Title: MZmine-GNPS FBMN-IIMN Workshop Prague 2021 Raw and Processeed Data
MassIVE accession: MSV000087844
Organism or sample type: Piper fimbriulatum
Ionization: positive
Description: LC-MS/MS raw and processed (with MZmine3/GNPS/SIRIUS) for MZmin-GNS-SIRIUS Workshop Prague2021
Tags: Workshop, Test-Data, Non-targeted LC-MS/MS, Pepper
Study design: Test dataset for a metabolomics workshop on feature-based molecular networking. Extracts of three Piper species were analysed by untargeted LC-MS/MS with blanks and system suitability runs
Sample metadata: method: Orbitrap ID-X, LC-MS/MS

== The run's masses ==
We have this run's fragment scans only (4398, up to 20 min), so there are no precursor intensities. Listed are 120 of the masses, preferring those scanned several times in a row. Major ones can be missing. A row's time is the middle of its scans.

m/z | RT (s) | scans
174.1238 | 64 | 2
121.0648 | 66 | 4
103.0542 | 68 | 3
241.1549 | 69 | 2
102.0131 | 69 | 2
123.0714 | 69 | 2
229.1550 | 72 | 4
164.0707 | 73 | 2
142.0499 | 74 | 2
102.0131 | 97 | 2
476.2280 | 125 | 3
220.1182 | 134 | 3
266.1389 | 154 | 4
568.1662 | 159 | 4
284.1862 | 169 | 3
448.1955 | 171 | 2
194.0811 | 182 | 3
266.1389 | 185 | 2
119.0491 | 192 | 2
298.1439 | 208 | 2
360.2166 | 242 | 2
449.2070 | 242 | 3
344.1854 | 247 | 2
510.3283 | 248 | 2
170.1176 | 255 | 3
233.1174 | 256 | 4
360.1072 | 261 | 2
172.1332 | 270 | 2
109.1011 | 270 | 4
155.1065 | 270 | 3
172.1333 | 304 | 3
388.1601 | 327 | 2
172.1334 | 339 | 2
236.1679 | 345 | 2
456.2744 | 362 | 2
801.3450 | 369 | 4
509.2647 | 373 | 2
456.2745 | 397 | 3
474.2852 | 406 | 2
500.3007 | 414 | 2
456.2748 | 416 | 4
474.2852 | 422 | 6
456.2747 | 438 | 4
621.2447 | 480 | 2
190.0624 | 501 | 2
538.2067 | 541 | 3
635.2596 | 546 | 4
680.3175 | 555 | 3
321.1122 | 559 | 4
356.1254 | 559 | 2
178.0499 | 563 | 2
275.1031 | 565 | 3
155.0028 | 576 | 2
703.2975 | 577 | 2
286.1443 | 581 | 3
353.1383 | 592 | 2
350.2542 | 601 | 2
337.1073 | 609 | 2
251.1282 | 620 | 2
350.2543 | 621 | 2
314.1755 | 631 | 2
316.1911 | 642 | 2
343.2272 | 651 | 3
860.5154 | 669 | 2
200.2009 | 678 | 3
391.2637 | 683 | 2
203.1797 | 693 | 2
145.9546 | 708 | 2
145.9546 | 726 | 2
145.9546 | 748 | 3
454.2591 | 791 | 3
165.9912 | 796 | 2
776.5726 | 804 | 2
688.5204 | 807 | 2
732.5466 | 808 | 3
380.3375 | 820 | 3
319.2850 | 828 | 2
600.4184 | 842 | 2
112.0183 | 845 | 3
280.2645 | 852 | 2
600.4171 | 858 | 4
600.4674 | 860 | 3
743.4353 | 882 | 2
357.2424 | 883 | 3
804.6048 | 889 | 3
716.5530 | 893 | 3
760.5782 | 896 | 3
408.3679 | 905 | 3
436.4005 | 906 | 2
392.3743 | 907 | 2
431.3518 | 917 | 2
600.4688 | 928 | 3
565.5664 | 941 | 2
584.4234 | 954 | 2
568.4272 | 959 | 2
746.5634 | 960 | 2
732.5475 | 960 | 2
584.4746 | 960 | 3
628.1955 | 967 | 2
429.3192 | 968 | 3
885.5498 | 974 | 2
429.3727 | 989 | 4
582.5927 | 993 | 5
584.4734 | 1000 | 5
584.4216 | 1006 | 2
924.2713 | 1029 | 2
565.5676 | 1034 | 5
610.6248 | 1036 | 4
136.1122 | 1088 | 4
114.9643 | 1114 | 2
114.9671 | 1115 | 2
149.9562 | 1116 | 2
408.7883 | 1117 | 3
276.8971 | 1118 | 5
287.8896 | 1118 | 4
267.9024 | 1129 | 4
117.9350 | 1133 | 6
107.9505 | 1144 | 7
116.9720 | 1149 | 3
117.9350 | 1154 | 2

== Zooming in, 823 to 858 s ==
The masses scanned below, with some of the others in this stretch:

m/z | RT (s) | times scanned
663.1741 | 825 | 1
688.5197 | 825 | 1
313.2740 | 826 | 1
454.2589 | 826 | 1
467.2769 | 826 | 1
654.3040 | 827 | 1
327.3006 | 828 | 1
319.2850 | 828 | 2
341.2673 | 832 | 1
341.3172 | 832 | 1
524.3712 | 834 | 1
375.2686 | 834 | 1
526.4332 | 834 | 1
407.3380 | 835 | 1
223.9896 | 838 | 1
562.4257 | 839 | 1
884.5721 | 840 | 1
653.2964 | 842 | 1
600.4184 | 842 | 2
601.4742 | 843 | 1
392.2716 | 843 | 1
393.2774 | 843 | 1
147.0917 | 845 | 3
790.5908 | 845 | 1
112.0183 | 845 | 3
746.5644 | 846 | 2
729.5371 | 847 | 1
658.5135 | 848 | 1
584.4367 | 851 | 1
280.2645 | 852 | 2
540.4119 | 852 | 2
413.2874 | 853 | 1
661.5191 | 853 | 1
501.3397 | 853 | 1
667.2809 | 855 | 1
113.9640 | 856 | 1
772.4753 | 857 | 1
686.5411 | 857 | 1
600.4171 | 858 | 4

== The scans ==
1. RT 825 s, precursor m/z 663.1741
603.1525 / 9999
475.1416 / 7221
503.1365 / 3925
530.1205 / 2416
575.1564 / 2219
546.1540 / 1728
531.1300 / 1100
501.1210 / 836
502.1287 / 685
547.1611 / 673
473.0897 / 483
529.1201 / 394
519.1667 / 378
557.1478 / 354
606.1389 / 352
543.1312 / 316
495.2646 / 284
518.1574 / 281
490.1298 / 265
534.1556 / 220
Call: Neutral losses: C2H4O2 to 603.1525, C5H8O4 to 531.1300. Candidate ion formulas, none certain: C38H28N2NaO8+, score 0.09. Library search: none.

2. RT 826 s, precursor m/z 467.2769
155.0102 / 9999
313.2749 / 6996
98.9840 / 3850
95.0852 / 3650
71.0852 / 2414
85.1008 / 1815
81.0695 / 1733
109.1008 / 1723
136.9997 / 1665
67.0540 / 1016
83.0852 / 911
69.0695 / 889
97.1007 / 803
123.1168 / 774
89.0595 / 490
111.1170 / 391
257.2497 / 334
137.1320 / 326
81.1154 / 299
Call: Ion formula probably C22H44O8P+.
Fragment ions: m/z 155.0102 C3H8O5P+; m/z 136.9997 C3H6O4P+; m/z 123.1168 C9H15+; m/z 109.1008 C8H13+; m/z 98.9840 H4O4P+; m/z 97.1007 C7H13+; m/z 95.0852 C7H11+; m/z 89.0595 C4H9O2+; m/z 85.1008 C6H13+; m/z 83.0852 C6H11+; m/z 81.0695 C6H9+; m/z 71.0852 C5H11+; m/z 69.0695 C5H9+; m/z 67.0540 C5H7+

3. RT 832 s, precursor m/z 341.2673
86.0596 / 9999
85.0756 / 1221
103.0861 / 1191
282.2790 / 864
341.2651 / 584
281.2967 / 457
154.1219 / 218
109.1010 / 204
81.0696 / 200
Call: Ion formula probably C18H38NaO4+. Another ion of the same compound would help confirm this. Some main peaks are unassigned, so the spectrum may be mixed.

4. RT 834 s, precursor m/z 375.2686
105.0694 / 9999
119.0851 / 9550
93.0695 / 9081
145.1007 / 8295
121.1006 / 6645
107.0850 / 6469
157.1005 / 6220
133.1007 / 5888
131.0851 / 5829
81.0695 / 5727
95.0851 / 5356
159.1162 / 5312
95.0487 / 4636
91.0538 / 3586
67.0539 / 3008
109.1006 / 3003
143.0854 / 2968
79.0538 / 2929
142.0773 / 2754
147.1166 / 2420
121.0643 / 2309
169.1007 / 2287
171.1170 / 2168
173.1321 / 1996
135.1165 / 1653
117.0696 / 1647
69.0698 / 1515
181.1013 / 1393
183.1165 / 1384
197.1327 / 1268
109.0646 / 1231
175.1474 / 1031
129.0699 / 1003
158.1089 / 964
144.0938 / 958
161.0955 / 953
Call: Ion formula probably C27H35O+.
Fragment ions: m/z 197.1327 C15H17+ (loss of C12H18O); m/z 183.1165 C14H15+ (loss of C13H20O); m/z 181.1013 C14H13+ (loss of C13H22O); m/z 175.1474 C13H19+; m/z 173.1321 C13H17+; m/z 171.1170 C13H15+; m/z 169.1007 C13H13+; m/z 161.0955 C11H13O+; m/z 159.1162 C12H15+; m/z 157.1005 C12H13+; m/z 147.1166 C11H15+; m/z 145.1007 C11H13+; m/z 143.0854 C11H11+; m/z 142.0773 C11H10+•; m/z 135.1165 C10H15+; m/z 133.1007 C10H13+; m/z 131.0851 C10H11+; m/z 129.0699 C10H9+; m/z 121.1006 C9H13+; m/z 121.0643 C8H9O+; m/z 119.0851 C9H11+; m/z 117.0696 C9H9+; m/z 109.1006 C8H13+; m/z 109.0646 C7H9O+; m/z 107.0850 C8H11+; m/z 105.0694 C8H9+; m/z 95.0851 C7H11+; m/z 95.0487 C6H7O+; m/z 93.0695 C7H9+; m/z 91.0538 C7H7+; m/z 81.0695 C6H9+; m/z 79.0538 C6H7+; m/z 69.0698 C5H9+; m/z 67.0539 C5H7+
Possible structures (probability): 3-hydroxy-10'-apo-alpha-carotenal, CC(C=CC=O)=CC=CC=C(C)C=CC=C(C)C=CC1C(C)=CC(O)CC1(C)C as [M+H-H2O]+: 13%; CC(C=CC=O)=CC=CC=C(C)C=CC=C(C)C=CC1C(C)=CC=CC1(C)C as [M+H]+ (in silico): 9%; not listed: 78%

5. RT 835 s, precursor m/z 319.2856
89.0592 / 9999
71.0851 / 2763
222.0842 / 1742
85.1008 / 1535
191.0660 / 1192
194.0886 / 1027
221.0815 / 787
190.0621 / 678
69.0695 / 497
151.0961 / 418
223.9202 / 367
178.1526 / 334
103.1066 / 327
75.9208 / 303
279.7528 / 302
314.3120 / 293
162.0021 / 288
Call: [M+H]+ of C18H38O4; a weak lead is Triethylene Glycol Monododecyl Ether, CCCCCCCCCCCCOCCOCCOCCO or something close to it. A better scan would help confirm this.
Fragment ions: m/z 151.0961 C6H15O4+ (loss of C12H24); m/z 85.1008 C6H13+; m/z 71.0851 C5H11+; m/z 69.0695 C5H9+

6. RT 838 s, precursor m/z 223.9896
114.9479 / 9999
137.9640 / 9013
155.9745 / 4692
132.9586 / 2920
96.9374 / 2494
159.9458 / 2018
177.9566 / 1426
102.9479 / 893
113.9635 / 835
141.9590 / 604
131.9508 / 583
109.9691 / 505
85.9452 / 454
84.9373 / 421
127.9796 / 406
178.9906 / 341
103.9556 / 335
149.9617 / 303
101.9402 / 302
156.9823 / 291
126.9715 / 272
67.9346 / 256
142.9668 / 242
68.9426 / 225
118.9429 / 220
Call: Reads as inorganic or metal-containing ion.

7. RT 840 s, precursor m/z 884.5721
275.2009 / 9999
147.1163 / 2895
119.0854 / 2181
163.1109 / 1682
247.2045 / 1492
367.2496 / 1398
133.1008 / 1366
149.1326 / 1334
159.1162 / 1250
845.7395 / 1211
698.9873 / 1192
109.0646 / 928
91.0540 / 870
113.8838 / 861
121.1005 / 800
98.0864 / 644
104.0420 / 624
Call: By mass alone: 159.1162 C12H15+, 149.1326 C11H17+, 147.1163 C11H15+, 133.1008 C10H13+, 121.1005 C9H13+, 119.0854 C9H11+, 109.0646 C7H9O+, 91.0540 C7H7+. No formula scored well. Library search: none.

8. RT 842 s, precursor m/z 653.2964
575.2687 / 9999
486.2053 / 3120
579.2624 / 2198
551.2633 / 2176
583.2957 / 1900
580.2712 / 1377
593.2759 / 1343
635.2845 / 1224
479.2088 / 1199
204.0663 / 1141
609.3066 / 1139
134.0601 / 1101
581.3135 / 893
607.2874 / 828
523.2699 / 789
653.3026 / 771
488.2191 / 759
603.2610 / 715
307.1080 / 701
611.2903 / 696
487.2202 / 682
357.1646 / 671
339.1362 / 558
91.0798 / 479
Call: Ion C37H41N4O7+, likely [M+H]+ of C37H40N4O7; structure open.

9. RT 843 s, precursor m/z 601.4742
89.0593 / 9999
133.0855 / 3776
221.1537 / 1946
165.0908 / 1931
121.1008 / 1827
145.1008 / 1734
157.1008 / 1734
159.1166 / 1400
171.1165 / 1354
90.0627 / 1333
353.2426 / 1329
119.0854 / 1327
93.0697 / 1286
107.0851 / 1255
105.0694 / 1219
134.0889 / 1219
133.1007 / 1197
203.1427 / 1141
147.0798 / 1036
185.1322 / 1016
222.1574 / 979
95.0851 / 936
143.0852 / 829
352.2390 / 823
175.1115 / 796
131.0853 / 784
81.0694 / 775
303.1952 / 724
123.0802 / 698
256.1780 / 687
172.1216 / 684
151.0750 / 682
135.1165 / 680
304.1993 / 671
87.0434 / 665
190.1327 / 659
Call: [M+NH4]+ of C30H62O10; a weak lead is Polidocanol, CCCCCCCCCCCCOCCOCCOCCOCCOCCOCCOCCOCCOCCO or something close to it. The selected precursor is its M+1 isotope peak.

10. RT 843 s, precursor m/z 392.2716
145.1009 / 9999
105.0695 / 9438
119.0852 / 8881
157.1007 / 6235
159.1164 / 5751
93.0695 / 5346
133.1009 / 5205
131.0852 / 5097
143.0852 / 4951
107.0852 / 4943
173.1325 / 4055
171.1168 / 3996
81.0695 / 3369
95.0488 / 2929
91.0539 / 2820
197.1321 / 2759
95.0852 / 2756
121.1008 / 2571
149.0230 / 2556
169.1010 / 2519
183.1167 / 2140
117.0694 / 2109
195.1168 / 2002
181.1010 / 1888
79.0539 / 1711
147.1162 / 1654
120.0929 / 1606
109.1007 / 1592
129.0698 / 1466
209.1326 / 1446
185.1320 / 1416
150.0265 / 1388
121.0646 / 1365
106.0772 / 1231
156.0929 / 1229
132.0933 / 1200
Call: By mass alone: 173.1325 C13H17+, 171.1168 C13H15+, 169.1010 C13H13+, 159.1164 C12H15+, 157.1007 C12H13+, 147.1162 C11H15+, 145.1009 C11H13+, 143.0852 C11H11+, 133.1009 C10H13+, 131.0852 C10H11+, 129.0698 C10H9+, 121.1008 C9H13+, 121.0646 C8H9O+, 119.0852 C9H11+, 117.0694 C9H9+, 109.1007 C8H13+, 107.0852 C8H11+, 105.0695 C8H9+, 95.0852 C7H11+, 95.0488 C6H7O+, 93.0695 C7H9+, 91.0539 C7H7+, 81.0695 C6H9+, 79.0539 C6H7+. Possible markers: 91.0539 (benzyl or tropylium). Candidate ion formulas, none certain: C24H39ClNO+, score 0.18. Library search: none.

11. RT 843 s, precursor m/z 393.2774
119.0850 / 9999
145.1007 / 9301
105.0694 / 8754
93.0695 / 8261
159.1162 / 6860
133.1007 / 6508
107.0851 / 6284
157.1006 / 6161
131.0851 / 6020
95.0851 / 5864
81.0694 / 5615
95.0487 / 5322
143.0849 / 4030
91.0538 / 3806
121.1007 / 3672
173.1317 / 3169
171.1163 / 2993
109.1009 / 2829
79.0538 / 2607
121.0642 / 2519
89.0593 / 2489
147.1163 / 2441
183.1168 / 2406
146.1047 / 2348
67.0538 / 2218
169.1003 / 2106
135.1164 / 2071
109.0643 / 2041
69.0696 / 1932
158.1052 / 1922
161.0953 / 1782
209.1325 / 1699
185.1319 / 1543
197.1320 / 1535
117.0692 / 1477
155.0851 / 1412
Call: Ion C27H37O2+, likely [M+H]+ of C27H36O2; structure open.
Fragment ions: m/z 209.1325 C16H17+ (loss of C11H20O2); m/z 197.1320 C15H17+ (loss of C12H20O2); m/z 185.1319 C14H17+; m/z 183.1168 C14H15+; m/z 173.1317 C13H17+; m/z 171.1163 C13H15+; m/z 169.1003 C13H13+; m/z 161.0953 C11H13O+; m/z 159.1162 C12H15+; m/z 157.1006 C12H13+; m/z 155.0851 C12H11+; m/z 147.1163 C11H15+; m/z 145.1007 C11H13+; m/z 143.0849 C11H11+; m/z 135.1164 C10H15+; m/z 133.1007 C10H13+; m/z 131.0851 C10H11+; m/z 121.1007 C9H13+; m/z 121.0642 C8H9O+; m/z 119.0850 C9H11+; m/z 117.0692 C9H9+; m/z 109.1009 C8H13+; m/z 109.0643 C7H9O+; m/z 107.0851 C8H11+; m/z 105.0694 C8H9+; m/z 95.0851 C7H11+; m/z 95.0487 C6H7O+; m/z 93.0695 C7H9+; m/z 91.0538 C7H7+; m/z 81.0694 C6H9+; m/z 79.0538 C6H7+; m/z 69.0696 C5H9+; m/z 67.0538 C5H7+
Possible structures for C27H36O2 [M+H]+ (probability): 3-hydroxy-10'-apo-alpha-carotenal, CC(C=CC=O)=CC=CC=C(C)C=CC=C(C)C=CC1C(C)=CC(O)CC1(C)C: 37%; not listed: 63%

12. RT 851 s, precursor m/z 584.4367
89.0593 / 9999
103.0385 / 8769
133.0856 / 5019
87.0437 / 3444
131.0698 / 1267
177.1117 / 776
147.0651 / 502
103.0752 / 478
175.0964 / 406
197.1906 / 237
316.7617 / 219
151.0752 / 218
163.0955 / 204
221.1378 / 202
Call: [M+NH4]+ of C29H58O10; a weak lead is CCCCCCCCCCCCCOCCOCCOCCOCCOCCOCCOCCOCC(=O)O or something close to it. Class: Carboxylic acids and derivatives.
Fragment ions: m/z 177.1117 C8H17O4+; m/z 175.0964 C8H15O4+; m/z 147.0651 C6H11O4+; m/z 133.0856 C6H13O3+; m/z 131.0698 C6H11O3+; m/z 103.0752 C5H11O2+; m/z 103.0385 C4H7O3+; m/z 89.0593 C4H9O2+; m/z 87.0437 C4H7O2+
Possible structures for C29H58O10 [M+NH4]+ (probability): CCCCCCCCCCCCCOCCOCCOCCOCCOCCOCCOCCOCC(=O)O: 41%; not listed: 59%

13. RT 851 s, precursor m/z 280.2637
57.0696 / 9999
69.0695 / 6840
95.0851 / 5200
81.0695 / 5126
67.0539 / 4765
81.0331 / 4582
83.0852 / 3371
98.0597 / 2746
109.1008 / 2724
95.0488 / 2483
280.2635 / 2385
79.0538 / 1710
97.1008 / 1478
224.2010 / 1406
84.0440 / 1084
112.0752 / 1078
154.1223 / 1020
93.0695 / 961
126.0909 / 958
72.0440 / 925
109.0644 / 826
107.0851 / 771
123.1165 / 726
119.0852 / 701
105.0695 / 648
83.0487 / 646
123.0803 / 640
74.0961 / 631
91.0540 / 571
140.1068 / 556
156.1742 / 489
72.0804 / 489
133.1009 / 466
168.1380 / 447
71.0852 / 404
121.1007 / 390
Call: Tentatively the lipid FA 14:2 amide of isobutylamine (C18H33NO, [M+H]+).
Fragment ions: m/z 280.2635 precursor; m/z 224.2010 C14H26NO+ (loss of C4H8); m/z 168.1380 C10H18NO+ (loss of C8H16); m/z 156.1742 C10H22N+ (loss of C8H12O); m/z 154.1223 C9H16NO+ (loss of C9H18); m/z 140.1068 C8H14NO+ (loss of C10H20); m/z 133.1009 C10H13+; m/z 126.0909 C7H12NO+ (loss of C11H22); m/z 123.1165 C9H15+ (loss of C9H19NO); m/z 123.0803 C8H11O+ (loss of C10H23N); m/z 119.0852 C9H11+; m/z 112.0752 C6H10NO+ (loss of C12H24); m/z 109.1008 C8H13+ (loss of C10H21NO); m/z 109.0644 C7H9O+ (loss of C11H25N); m/z 107.0851 C8H11+ (loss of C10H23NO); m/z 105.0695 C8H9+; m/z 98.0597 C5H8NO+ (loss of C13H26); m/z 97.1008 C7H13+ (loss of C11H21NO); m/z 95.0851 C7H11+ (loss of C11H23NO); m/z 95.0488 C6H7O+ (loss of C12H27N); m/z 93.0695 C7H9+ (loss of C11H25NO); m/z 91.0540 C7H7+; m/z 84.0440 C4H6NO+ (loss of C14H28); m/z 83.0852 C6H11+ (loss of C12H23NO); m/z 83.0487 C5H7O+ (loss of C13H27N); m/z 81.0695 C6H9+ (loss of C12H25NO); m/z 81.0331 C5H5O+ (loss of C13H29N); m/z 79.0538 C6H7+; m/z 74.0961 C4H12N+; m/z 72.0804 C4H10N+; m/z 72.0440 C3H6NO+; m/z 71.0852 C5H11+; m/z 69.0695 C5H9+; m/z 67.0539 C5H7+; m/z 57.0696 C4H9+

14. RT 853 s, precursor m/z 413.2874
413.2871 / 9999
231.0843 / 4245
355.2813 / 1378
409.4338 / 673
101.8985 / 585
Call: Ion formula probably C21H42NaO6+.

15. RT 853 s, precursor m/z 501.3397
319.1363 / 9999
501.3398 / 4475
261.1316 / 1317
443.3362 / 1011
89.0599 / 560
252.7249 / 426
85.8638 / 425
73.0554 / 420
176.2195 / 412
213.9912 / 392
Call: Ion formula probably C25H50NaO8+.
Fragment ions: m/z 501.3398 precursor; m/z 443.3362 C25H47O6+; m/z 319.1363 C12H24NaO8+ (loss of C13H26); m/z 261.1316 C12H21O6+; m/z 89.0599 C4H9O2+
Possible structures for C25H50O8 [M+Na]+ (probability): CCCCCCCCCCCCCOCCOCCOCCOCCOCCOCC(=O)O: 48%; not listed: 52%

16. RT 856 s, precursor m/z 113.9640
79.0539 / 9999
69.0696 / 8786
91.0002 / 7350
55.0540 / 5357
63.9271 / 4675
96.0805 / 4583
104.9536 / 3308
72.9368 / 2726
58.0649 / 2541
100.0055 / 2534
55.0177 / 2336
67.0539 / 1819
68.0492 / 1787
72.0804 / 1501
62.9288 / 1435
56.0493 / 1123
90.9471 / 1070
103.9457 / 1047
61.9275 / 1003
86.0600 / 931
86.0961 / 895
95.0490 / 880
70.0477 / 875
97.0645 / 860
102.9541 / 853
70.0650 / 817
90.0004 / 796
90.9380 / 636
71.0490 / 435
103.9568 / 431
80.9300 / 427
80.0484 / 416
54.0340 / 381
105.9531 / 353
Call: No formula scored well. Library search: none.

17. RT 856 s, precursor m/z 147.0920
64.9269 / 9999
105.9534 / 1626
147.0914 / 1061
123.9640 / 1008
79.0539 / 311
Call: Ion formula probably C9H11N2+. The call may need more than this one scan. Some main peaks are unassigned, so the spectrum may be mixed.

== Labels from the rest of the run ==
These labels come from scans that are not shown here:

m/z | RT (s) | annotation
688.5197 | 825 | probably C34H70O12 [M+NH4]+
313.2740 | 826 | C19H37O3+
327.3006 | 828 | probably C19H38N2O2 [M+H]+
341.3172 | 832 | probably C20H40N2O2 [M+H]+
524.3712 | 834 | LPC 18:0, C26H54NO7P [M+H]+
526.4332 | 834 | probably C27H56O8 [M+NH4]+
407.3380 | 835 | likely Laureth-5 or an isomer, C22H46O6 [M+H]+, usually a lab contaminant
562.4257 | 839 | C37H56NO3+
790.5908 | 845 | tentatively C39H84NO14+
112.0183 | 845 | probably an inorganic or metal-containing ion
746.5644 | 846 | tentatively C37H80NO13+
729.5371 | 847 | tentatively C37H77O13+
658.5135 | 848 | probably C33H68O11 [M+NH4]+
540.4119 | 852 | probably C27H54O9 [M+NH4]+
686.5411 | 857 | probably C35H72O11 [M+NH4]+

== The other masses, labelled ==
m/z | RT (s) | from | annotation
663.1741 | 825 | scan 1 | no label
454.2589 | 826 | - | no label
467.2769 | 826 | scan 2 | tentatively C22H44O8P+
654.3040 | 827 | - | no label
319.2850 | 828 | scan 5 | tentatively Triethylene Glycol Monododecyl Ether or an isomer, C18H38O4 [M+H]+, usually a lab contaminant
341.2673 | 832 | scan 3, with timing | probably [M+Na]+ of the molecule that gives 319.2850 (tentatively Triethylene Glycol Monododecyl Ether or an isomer), usually a lab contaminant
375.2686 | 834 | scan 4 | tentatively C27H35O+
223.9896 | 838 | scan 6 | probably an inorganic or metal-containing ion
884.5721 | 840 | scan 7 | no label
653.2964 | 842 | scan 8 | probably C37H40N4O7 [M+H]+
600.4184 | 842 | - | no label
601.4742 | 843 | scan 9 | perhaps an isotope peak of C30H66NO10+
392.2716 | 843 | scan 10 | no label
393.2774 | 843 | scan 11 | probably C27H36O2 [M+H]+
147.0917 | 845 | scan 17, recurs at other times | tentatively C9H11N2+ (the spectrum may be mixed) (perhaps background, or a peak's tail)
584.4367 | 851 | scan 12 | tentatively CCCCCCCCCCCCCOCCOCCOCCOCCOCCOCCOCCOCC(=O)O or an isomer, C29H58O10 [M+NH4]+, usually a lab contaminant
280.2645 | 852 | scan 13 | tentatively FA 14:2 amide of isobutylamine, C18H33NO [M+H]+
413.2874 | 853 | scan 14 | tentatively C21H42NaO6+
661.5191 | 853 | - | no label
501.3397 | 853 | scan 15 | tentatively C25H50NaO8+
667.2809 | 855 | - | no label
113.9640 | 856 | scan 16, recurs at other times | no label (perhaps background, or a peak's tail)
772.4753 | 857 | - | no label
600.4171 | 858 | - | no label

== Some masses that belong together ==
- At 828 s, 2 masses probably come from one molecule, tentatively Triethylene Glycol Monododecyl Ether or an isomer (C18H38O4), usually a lab contaminant: 319.2850 [M+H]+ and 341.2673 [M+Na]+.